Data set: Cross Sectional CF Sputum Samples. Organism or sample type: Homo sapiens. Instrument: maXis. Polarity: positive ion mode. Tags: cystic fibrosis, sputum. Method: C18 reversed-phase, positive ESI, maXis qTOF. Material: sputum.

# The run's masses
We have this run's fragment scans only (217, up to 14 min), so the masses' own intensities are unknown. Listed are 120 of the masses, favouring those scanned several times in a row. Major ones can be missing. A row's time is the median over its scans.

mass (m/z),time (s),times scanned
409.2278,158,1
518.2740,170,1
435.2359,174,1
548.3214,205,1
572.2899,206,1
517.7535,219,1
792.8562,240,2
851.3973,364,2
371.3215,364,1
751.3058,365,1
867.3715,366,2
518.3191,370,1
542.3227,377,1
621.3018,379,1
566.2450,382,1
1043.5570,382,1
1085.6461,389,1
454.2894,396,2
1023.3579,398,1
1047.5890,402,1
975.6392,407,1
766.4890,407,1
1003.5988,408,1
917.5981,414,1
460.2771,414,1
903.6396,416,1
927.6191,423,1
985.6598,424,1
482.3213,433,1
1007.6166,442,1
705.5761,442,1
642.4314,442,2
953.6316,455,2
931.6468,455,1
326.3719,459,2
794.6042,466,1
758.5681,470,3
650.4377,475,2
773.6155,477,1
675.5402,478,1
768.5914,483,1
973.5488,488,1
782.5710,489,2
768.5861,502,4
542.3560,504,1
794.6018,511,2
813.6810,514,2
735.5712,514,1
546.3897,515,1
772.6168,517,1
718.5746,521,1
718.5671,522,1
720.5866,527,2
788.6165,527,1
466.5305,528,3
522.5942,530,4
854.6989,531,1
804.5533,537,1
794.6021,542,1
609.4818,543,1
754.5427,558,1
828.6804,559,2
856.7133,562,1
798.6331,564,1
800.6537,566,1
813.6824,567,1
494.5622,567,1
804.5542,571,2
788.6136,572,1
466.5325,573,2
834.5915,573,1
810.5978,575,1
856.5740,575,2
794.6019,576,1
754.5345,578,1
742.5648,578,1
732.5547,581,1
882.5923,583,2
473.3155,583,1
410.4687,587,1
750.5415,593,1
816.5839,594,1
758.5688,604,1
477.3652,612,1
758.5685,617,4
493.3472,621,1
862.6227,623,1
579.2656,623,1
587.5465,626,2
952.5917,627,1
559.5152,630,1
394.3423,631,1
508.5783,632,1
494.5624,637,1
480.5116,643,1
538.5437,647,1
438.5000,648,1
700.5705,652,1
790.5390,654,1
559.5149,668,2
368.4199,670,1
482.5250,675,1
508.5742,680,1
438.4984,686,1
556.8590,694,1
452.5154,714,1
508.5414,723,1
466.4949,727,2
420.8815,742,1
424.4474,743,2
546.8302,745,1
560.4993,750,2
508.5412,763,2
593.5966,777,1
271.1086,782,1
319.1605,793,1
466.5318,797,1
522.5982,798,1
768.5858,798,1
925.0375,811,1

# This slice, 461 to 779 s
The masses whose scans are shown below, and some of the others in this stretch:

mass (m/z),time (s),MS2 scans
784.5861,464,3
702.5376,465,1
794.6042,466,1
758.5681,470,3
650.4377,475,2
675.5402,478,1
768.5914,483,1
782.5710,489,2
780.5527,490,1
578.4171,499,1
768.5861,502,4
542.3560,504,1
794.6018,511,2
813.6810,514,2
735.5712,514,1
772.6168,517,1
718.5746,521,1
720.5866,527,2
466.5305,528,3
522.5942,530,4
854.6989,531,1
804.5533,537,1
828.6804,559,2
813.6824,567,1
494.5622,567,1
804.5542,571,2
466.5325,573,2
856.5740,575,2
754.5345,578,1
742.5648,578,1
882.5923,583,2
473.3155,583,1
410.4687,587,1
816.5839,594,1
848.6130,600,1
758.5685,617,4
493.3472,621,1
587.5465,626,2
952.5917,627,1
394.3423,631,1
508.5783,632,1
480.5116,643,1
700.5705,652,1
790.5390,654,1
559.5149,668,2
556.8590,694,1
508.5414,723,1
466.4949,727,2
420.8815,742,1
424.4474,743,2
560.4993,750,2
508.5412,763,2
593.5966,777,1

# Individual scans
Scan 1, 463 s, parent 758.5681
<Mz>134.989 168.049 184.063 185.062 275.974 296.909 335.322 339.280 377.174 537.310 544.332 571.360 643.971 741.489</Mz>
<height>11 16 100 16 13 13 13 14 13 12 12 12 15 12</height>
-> Ion formula C42H81NO8P+; adduct and structure open. A better scan would help confirm this.

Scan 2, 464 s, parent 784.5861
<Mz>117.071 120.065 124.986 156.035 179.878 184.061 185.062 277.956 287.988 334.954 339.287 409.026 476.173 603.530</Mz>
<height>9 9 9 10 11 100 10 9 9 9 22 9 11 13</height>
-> A weak lead: PS O-38:2, C44H84NO9P, [M+H-H2O]+. (p = 0.58).
Peak assignments:
  120.065 C4H10NO3+

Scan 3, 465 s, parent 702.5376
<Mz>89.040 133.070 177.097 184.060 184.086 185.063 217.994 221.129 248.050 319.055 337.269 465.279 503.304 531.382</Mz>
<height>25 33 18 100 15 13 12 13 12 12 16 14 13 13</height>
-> Ion formula probably C39H77NO7P+. A better scan would help confirm this.

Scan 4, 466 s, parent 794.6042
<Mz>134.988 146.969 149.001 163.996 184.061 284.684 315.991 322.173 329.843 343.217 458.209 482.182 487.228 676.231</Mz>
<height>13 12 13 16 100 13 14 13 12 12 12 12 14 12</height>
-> Probably PC O-38:5, C46H84NO7P, as [M+H]+. A better scan would help confirm this. (p = 0.78).
Peak assignments:
  149.001 C4H6O4P+

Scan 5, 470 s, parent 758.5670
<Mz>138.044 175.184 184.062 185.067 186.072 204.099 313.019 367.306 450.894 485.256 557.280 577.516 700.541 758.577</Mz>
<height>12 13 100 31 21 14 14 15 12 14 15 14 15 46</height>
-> Ion formula probably C42H81NO8P+. A better scan would help confirm this.

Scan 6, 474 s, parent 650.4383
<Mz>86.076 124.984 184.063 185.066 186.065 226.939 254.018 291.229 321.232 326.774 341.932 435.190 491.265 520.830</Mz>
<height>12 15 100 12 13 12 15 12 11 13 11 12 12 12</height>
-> Ion formula probably C33H65NO9P+. A better scan would help confirm this.

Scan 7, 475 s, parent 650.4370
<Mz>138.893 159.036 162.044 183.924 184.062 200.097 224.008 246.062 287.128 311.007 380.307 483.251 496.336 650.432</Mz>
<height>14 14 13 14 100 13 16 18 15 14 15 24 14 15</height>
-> Ion formula probably C33H65NO9P+. A better scan would help confirm this.

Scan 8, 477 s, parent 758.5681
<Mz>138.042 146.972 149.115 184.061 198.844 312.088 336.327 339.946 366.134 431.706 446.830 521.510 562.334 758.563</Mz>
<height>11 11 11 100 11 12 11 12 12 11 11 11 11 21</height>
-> A weak lead: PC 34:2, C42H80NO8P, [M+H]+. (p = 0.69).
Peak assignments:
  758.563 C42H81NO8P+ (precursor)
  336.327 C22H42NO+
  146.972 C3H2NO4P+•

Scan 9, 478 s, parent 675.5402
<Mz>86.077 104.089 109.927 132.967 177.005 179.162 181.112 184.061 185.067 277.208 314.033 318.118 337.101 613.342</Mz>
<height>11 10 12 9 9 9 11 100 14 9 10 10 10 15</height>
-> Ion formula probably C37H76N2O6P+. A better scan would help confirm this.

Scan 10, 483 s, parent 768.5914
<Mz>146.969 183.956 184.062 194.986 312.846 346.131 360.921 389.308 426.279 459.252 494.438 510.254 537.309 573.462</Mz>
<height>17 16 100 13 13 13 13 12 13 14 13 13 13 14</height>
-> Ion formula probably C44H83NO7P+. A better scan would help confirm this.

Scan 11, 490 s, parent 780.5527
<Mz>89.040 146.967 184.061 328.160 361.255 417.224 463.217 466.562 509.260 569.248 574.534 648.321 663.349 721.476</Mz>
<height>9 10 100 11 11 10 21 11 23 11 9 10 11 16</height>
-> A weak lead: PC 36:5, C44H78NO8P, [M+H]+. A better scan would help confirm this. (p = 0.69).
Peak assignments:
  721.476 C41H70O8P+
  361.255 C26H33O+

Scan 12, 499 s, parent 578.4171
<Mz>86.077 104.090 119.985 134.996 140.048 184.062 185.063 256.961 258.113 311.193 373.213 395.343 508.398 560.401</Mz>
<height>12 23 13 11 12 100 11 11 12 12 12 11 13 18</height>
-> Ion formula probably C30H61NO7P+. A better scan would help confirm this.

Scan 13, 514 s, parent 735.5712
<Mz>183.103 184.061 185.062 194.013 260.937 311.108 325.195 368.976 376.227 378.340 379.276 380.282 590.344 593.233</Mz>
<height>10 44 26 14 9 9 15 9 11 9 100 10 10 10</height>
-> Ion formula probably C42H80NaO8+. A better scan would help confirm this. Much of the strong signal is not assigned to this ion.

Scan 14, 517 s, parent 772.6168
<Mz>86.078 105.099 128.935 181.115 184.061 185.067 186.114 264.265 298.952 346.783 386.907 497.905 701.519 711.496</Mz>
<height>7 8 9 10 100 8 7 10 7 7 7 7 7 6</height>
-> A weak lead: PC O-36:2, C44H86NO7P, [M+H]+. A better scan would help confirm this. (p = 0.64)

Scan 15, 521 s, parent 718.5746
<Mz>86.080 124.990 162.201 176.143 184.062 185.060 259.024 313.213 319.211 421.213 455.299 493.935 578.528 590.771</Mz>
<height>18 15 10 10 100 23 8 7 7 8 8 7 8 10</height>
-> Ion formula C40H81NO7P+; adduct and structure open. A better scan would help confirm this.

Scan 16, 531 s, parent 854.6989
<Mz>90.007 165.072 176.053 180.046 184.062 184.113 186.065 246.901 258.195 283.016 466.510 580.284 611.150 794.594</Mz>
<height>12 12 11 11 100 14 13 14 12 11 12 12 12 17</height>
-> Ion formula probably C50H97NO7P+. A better scan would help confirm this.

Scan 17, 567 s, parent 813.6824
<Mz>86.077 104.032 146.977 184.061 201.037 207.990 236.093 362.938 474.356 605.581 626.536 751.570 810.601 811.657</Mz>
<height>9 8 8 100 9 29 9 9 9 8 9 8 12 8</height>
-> Ion formula probably C47H94N2O6P+. A better scan would help confirm this.

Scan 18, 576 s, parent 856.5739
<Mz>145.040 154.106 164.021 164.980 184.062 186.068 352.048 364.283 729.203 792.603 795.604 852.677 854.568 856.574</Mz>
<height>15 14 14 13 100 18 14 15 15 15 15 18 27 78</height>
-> Ion formula C44H83NNaO13+; adduct and structure open. This ion alone may not settle the call.

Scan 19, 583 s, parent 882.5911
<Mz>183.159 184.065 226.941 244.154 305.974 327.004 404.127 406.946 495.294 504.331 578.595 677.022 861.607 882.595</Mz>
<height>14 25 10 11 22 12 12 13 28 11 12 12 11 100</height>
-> Ion formula C46H85NNaO13+; adduct and structure open. This ion alone may not settle the call.

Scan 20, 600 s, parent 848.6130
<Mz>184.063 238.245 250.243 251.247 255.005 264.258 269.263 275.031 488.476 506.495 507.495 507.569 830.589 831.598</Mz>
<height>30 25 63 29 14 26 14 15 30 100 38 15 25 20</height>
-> Ion formula probably C45H86NO13+. A better scan would help confirm this. Much of the strong signal is not assigned to this ion.

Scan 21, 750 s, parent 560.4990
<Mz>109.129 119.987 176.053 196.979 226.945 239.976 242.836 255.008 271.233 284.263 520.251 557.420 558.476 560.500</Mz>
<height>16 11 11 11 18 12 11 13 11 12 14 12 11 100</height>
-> Ion formula C34H67NNaO3+; adduct and structure open. This ion alone may not settle the call. Much of the strong signal is not assigned to this ion.

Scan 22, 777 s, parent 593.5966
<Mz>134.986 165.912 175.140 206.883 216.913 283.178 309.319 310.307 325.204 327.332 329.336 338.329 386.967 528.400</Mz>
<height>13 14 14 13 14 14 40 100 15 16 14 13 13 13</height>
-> Ion formula probably C38H77N2O2+. A better scan would help confirm this. Much of the strong signal is not assigned to this ion.

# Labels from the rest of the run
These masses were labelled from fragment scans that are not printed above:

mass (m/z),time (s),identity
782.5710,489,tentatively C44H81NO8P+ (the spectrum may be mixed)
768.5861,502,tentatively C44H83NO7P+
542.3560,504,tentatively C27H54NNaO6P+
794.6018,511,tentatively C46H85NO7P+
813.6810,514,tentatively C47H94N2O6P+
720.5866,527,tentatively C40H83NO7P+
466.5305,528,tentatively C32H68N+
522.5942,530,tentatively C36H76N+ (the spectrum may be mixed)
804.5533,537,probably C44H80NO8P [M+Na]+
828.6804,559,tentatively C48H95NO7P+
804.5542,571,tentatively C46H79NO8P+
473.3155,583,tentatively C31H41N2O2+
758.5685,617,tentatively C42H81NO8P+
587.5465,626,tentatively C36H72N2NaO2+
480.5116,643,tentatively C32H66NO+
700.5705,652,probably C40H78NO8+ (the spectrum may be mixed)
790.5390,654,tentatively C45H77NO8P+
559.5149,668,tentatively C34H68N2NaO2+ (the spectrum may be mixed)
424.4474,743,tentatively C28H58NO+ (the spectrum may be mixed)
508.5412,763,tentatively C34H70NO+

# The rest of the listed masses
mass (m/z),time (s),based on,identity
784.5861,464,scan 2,"tentatively PS O-38:2, C44H84NO9P [M+H-H2O]+"
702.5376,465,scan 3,tentatively C39H77NO7P+
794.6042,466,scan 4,"likely PC O-38:5, C46H84NO7P [M+H]+"
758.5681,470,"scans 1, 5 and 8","tentatively PC 34:2, C42H80NO8P [M+H]+"
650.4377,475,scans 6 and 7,tentatively C33H65NO9P+
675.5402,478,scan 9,tentatively C37H76N2O6P+
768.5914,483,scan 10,tentatively C44H83NO7P+
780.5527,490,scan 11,"tentatively PC 36:5, C44H78NO8P [M+H]+"
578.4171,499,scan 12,tentatively C30H61NO7P+
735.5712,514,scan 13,tentatively C42H80NaO8+ (the spectrum may be mixed)
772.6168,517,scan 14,"tentatively PC O-36:2, C44H86NO7P [M+H]+"
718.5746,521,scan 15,probably C40H81NO7P+
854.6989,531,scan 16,tentatively C50H97NO7P+
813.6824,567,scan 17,tentatively C47H94N2O6P+
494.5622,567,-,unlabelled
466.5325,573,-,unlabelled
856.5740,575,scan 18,probably C44H83NNaO13+
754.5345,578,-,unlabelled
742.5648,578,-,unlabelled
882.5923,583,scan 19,probably C46H85NNaO13+
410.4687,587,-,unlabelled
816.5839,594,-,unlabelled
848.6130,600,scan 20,tentatively C45H86NO13+ (the spectrum may be mixed)
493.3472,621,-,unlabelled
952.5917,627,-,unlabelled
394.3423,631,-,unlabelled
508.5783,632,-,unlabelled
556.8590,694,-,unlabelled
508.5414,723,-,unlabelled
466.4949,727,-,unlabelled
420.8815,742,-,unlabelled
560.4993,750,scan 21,probably C34H67NNaO3+ (the spectrum may be mixed)
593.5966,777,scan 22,tentatively C38H77N2O2+ (the spectrum may be mixed)